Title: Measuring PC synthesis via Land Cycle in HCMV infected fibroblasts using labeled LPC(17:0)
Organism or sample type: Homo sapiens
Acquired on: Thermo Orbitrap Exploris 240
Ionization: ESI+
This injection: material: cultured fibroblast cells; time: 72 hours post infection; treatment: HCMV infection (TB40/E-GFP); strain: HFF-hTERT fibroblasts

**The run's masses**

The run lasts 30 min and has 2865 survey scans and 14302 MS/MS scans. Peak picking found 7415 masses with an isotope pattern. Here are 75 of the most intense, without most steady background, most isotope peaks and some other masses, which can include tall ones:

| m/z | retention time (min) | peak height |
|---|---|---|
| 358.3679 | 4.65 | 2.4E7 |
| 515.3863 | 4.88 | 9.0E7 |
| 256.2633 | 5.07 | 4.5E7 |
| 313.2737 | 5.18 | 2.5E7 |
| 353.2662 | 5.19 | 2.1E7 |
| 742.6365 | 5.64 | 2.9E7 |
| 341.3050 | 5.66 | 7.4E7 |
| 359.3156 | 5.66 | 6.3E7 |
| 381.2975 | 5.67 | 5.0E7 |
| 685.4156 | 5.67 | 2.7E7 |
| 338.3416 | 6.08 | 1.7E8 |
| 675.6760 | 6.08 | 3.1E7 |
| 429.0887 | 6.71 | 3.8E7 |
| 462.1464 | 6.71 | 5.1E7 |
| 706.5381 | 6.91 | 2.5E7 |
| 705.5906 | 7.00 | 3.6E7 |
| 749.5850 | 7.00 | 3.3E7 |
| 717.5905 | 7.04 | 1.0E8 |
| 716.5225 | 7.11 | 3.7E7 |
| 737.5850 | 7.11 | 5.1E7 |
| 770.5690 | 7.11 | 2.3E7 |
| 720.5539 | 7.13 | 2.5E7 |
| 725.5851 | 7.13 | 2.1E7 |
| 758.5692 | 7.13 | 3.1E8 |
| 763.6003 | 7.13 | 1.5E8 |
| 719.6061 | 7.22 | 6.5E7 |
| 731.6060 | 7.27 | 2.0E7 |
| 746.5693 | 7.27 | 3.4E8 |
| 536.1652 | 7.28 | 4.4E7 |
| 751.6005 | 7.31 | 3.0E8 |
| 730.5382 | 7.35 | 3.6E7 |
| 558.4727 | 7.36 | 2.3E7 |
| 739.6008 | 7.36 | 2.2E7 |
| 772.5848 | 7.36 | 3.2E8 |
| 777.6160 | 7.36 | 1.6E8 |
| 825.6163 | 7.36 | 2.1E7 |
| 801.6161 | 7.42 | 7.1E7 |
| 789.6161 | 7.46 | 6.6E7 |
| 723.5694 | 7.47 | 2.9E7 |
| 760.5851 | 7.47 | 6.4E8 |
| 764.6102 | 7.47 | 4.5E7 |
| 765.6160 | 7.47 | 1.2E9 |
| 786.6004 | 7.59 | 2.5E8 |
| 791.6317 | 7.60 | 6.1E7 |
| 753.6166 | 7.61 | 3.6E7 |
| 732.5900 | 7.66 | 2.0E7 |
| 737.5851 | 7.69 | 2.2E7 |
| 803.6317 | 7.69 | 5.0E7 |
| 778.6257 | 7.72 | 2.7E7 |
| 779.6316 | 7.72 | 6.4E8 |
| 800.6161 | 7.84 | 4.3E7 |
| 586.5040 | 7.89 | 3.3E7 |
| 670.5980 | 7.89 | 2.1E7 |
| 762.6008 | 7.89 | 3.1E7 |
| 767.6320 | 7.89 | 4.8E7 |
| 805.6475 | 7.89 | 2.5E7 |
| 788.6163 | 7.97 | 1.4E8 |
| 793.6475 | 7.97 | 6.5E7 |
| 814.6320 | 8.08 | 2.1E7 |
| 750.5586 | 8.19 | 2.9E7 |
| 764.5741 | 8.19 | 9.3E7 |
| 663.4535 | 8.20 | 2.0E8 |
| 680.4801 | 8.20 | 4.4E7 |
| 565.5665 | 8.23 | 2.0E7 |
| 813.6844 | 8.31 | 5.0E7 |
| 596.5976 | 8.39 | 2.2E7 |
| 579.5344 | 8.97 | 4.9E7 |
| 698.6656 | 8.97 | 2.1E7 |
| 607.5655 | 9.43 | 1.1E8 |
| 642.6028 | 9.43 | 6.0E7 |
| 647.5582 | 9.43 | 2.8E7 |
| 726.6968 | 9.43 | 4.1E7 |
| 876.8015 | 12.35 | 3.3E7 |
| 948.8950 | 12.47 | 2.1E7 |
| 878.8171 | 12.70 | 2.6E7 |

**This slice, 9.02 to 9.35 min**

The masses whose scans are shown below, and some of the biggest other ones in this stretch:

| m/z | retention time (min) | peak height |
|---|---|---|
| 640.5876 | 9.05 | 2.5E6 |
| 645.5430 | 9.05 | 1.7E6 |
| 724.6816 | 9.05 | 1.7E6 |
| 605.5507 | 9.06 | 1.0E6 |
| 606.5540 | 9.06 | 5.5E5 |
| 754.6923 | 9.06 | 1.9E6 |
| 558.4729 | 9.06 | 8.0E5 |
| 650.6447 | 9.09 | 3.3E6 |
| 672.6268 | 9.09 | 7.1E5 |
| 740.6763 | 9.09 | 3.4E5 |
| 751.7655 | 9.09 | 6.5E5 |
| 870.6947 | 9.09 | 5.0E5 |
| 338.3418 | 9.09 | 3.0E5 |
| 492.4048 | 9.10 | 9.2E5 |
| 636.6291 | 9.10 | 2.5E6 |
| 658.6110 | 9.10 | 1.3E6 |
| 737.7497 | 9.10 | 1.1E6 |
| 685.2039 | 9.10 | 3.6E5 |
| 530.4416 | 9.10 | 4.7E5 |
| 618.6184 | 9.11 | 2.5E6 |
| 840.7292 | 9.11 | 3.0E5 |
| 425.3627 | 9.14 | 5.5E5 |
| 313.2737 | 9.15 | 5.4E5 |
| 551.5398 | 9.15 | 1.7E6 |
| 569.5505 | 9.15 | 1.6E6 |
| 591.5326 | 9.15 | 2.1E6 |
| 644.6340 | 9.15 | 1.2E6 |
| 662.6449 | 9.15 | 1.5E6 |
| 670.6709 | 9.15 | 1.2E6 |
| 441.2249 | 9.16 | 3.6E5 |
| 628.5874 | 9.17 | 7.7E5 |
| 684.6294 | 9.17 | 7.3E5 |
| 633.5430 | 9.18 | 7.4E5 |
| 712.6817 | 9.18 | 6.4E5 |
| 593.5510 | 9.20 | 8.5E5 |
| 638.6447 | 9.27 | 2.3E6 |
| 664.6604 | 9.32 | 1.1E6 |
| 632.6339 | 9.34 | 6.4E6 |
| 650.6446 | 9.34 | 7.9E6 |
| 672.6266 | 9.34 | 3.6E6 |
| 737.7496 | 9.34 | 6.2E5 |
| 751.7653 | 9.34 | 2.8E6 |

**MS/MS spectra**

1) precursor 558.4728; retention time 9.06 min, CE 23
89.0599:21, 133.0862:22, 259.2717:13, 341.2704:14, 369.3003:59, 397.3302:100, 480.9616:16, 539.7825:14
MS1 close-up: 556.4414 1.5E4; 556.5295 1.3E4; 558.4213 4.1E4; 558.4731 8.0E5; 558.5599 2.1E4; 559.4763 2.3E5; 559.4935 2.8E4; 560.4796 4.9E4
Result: Best ion formula, uncertain: C32H64NO6+.
Assigned peaks: 369.3003 = C22H41O4+; 397.3302 = C24H45O4+

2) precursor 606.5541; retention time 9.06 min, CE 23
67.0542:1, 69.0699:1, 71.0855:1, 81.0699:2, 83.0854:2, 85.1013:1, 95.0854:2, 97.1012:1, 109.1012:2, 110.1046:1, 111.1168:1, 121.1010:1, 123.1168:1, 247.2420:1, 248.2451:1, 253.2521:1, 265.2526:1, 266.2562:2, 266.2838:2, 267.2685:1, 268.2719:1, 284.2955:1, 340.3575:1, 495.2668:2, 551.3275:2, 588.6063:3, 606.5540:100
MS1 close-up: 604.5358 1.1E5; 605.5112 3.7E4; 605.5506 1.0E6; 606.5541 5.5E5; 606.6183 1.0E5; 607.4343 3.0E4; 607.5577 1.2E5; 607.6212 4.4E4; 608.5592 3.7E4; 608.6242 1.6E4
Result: The ion is C39H73O4+. Likely class: Glycerolipids. What was isolated is the M+1 isotope of that ion.

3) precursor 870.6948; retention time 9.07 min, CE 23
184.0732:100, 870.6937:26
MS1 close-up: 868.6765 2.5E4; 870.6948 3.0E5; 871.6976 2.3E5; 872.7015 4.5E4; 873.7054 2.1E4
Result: Likely formula C50H96NO8P ([M+H]+, ion C50H97NO8P+). Likely class: Glycerophospholipids. A better scan would help confirm this.
Assigned peaks: 184.0732 = C5H15NO4P+; 870.6937 = C50H97NO8P+ (precursor)

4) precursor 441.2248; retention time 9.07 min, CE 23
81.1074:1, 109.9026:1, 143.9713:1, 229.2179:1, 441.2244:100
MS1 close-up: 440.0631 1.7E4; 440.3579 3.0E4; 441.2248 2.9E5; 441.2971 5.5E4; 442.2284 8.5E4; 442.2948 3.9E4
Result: Best ion formula, uncertain: C24H34NaO6+. This ion alone may not settle the call.

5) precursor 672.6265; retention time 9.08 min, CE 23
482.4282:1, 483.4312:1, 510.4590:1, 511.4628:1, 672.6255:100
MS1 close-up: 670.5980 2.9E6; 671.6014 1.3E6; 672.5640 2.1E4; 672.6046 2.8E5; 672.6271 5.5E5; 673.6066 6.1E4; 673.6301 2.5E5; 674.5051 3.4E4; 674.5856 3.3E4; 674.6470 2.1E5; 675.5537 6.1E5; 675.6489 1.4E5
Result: The ion is C42H83NNaO3+. This ion alone may not settle the call.

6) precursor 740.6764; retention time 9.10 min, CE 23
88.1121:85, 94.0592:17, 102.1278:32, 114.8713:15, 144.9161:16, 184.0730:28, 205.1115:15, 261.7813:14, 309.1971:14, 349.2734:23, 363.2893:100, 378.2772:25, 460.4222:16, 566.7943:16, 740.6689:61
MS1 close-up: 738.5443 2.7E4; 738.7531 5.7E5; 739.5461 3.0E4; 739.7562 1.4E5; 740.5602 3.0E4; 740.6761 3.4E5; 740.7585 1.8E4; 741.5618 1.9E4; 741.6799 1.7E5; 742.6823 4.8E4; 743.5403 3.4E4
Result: Ranked ion formulas (unconfirmed): C45H90NO6+ 0.85. Under C45H90NO6+: fragments: 363.2893 C23H39O3+, 349.2734 C22H37O3+.

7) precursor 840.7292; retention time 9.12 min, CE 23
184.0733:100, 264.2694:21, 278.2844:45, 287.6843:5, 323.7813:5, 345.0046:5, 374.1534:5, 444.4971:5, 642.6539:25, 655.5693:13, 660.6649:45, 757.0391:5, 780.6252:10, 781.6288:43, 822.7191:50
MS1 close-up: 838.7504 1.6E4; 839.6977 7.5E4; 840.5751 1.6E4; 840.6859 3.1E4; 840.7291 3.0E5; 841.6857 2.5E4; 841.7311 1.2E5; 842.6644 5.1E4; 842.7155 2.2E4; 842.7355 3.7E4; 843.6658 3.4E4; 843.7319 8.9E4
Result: Precursor loses H2O to 822.7191, C6H12O6 to 660.6649.

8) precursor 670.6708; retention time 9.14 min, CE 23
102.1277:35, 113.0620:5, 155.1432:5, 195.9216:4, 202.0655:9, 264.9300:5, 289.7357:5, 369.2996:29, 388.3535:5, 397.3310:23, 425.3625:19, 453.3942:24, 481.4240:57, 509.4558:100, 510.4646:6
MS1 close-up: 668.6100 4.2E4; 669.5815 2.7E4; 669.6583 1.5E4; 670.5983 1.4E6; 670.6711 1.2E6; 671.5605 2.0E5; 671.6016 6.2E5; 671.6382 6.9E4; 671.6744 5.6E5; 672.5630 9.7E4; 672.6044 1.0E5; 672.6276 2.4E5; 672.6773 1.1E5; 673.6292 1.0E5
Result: No confident match or formula. The spectrum may be mixed.

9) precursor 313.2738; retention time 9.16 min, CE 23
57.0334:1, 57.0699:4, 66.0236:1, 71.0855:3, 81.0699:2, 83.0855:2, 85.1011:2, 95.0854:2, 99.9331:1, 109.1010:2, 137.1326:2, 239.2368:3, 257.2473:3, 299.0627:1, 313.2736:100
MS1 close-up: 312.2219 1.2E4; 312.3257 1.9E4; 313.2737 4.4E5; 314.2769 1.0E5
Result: The ion is C19H37O3+. Likely class: Glycerolipids. May be an in-source fragment.
Assigned peaks: 57.0334 = C3H5O+; 57.0699 = C4H9+; 71.0855 = C5H11+; 81.0699 = C6H9+; 83.0855 = C6H11+; 85.1011 = C6H13+; 95.0854 = C7H11+; 109.1010 = C8H13+; 137.1326 = C10H17+; 239.2368 = C16H31O+; 257.2473 = C16H33O2+; 313.2736 = C19H37O3+ (precursor)

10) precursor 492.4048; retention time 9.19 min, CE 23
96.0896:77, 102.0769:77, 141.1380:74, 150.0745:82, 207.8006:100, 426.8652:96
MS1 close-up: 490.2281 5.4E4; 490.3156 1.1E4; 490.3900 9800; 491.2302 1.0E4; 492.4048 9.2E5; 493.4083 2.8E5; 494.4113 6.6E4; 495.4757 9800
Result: Best ion formula, uncertain: C30H54NO4+. A better scan would help confirm this. Much of the strong signal is not assigned to this ion.

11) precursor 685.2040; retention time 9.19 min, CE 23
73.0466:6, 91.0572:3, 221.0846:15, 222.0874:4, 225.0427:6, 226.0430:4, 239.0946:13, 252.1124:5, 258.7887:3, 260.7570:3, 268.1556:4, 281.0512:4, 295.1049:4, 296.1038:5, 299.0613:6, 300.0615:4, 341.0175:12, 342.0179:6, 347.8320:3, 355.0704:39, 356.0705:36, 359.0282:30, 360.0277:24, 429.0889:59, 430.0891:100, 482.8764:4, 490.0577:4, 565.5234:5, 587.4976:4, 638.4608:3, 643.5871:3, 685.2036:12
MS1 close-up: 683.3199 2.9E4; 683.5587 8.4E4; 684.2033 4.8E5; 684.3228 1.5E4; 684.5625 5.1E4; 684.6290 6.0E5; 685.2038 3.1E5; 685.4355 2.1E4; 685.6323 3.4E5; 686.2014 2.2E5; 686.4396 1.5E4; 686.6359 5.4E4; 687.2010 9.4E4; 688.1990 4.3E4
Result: Reads as siloxane background ion. The spectrum may be mixed.

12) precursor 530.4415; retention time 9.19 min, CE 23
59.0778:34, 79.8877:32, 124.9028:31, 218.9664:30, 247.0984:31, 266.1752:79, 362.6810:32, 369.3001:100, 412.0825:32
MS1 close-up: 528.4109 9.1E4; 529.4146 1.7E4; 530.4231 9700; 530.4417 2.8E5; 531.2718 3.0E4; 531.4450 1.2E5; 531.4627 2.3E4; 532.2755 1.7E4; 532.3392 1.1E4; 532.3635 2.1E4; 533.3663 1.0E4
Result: Best ion formula, uncertain: C30H60NO6+. A better scan would help confirm this.

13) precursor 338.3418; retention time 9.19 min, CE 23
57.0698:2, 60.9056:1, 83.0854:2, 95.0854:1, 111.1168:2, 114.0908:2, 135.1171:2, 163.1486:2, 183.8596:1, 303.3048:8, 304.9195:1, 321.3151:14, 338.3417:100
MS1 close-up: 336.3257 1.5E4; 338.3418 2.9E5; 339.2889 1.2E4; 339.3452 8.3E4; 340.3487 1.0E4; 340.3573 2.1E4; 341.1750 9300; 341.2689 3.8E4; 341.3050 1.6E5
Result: A weak lead: FA 22:1 amide, C22H43NO, [M+H]+.
Assigned peaks: 57.0698 = C4H9+; 83.0854 = C6H11+; 95.0854 = C7H11+; 111.1168 = C8H15+; 114.0908 = C6H12NO+; 135.1171 = C10H15+; 163.1486 = C12H19+; 303.3048 = C22H39+; 321.3151 = C22H41O+; 338.3417 = C22H44NO+ (precursor)

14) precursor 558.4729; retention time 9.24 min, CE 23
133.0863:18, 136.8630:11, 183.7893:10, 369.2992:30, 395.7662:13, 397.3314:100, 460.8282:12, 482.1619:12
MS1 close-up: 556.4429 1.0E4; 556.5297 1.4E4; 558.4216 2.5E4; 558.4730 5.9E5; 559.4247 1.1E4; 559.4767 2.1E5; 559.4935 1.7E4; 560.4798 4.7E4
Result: Best ion formula, uncertain: C32H64NO6+.
Assigned peaks: 369.2992 = C22H41O4+; 397.3314 = C24H45O4+

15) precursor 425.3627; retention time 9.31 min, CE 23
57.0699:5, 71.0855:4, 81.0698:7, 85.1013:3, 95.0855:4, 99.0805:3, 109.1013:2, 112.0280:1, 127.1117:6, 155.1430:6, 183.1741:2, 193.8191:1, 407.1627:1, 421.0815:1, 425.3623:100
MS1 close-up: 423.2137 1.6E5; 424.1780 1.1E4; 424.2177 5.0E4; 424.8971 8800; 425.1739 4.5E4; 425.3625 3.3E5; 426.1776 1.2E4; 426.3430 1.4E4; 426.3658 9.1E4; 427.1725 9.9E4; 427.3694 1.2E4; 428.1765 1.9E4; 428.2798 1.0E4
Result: The ion is C26H49O4+. May be an in-source fragment.
Assigned peaks: 57.0699 = C4H9+; 71.0855 = C5H11+; 81.0698 = C6H9+; 85.1013 = C6H13+; 95.0855 = C7H11+; 99.0805 = C6H11O+; 109.1013 = C8H13+; 127.1117 = C8H15O+; 155.1430 = C10H19O+; 183.1741 = C12H23O+; 425.3623 = C26H49O4+ (precursor)

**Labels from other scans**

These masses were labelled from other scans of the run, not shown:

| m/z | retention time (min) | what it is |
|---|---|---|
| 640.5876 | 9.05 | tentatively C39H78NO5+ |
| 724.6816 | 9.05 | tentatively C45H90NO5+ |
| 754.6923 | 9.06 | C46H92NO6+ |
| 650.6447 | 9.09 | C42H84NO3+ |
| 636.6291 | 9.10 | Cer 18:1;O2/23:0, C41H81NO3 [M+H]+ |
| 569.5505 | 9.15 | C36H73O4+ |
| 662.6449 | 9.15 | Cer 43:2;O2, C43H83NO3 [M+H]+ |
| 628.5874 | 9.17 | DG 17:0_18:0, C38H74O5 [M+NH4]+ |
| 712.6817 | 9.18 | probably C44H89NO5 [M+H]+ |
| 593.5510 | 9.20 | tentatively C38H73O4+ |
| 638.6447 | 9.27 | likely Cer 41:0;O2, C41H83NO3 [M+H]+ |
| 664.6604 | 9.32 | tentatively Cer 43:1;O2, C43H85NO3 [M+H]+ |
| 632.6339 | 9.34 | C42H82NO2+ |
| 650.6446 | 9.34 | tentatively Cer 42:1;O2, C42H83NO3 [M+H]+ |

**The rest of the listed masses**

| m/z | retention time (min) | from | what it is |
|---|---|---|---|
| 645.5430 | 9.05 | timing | probably [M+Na]+ of the molecule that gives 640.5876 (tentatively C39H74O5) |
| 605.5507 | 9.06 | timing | probably [M+H-H2O]+ of the molecule that gives 640.5876 (tentatively C39H74O5) |
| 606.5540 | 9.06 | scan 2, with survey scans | probably an isotope peak of 605.5507 |
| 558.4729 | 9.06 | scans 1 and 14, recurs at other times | tentatively C32H64NO6+ (perhaps background, or a peak's tail) |
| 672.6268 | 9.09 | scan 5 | probably C42H83NNaO3+ |
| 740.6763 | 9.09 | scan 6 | not assigned |
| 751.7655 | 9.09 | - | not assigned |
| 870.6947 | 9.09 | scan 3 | probably C50H96NO8P [M+H]+ |
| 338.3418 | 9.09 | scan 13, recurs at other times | tentatively FA 22:1 amide, C22H43NO [M+H]+, usually a lab contaminant (perhaps background, or a peak's tail) |
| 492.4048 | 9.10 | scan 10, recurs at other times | tentatively C30H54NO4+ (the spectrum may be mixed) (perhaps background, or a peak's tail) |
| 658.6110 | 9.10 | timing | probably [M+Na]+ of the molecule that gives 636.6291 (Cer 18:1;O2/23:0) |
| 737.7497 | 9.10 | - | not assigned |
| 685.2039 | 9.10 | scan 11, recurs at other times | probably a siloxane background ion (perhaps background, or a peak's tail) |
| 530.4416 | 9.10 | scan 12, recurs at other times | tentatively C30H60NO6+ (perhaps background, or a peak's tail) |
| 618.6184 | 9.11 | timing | probably [M+H-H2O]+ of the molecule that gives 636.6291 (Cer 18:1;O2/23:0) |
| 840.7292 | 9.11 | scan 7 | not assigned |
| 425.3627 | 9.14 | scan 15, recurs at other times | C26H49O4+ (perhaps background, or a peak's tail) |
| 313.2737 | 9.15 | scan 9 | C19H37O3+ |
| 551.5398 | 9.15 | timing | probably [M+H-H2O]+ of the molecule that gives 569.5505 (C36H72O4) |
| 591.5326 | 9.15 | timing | probably [M+Na]+ of the molecule that gives 569.5505 (C36H72O4) |
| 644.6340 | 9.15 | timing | probably [M+H-H2O]+ of the molecule that gives 662.6449 (Cer 43:2;O2) |
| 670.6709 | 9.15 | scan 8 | not assigned |
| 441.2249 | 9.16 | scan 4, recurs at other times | tentatively C24H34NaO6+ (perhaps background, or a peak's tail) |
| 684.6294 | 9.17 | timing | probably [M+Na]+ of the molecule that gives 662.6449 (Cer 43:2;O2) |
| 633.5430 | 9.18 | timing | probably [M+Na]+ of the molecule that gives 628.5874 (DG 17:0_18:0) |
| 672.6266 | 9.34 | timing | probably [M+Na]+ of the molecule that gives 650.6446 (tentatively Cer 42:1;O2) |
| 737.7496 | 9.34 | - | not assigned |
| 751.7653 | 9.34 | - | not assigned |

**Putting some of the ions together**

- At 9.05 min, 3 masses probably come from one molecule, C39H74O5: 640.5876 [M+NH4]+, 645.5430 [M+Na]+ and 605.5507 [M+H-H2O]+.
- At 9.10 min, 3 masses probably come from one molecule, Cer 18:1;O2/23:0 (C41H81NO3): 636.6291 [M+H]+, 658.6110 [M+Na]+ and 618.6184 [M+H-H2O]+.
- At 9.15 min, 3 masses probably come from one molecule, Cer 43:2;O2 (C43H83NO3): 662.6449 [M+H]+, 684.6294 [M+Na]+ and 644.6340 [M+H-H2O]+.
- At 9.15 min, 3 masses probably come from one molecule, C36H72O4: 569.5505 [M+H]+, 591.5326 [M+Na]+ and 551.5398 [M+H-H2O]+.
- At 9.17 min, 2 masses probably come from one molecule, DG 17:0_18:0 (C38H74O5): 628.5874 [M+NH4]+ and 633.5430 [M+Na]+.
- At 9.34 min, 2 masses probably come from one molecule, tentatively Cer 42:1;O2 (C42H83NO3): 650.6446 [M+H]+ and 672.6266 [M+Na]+.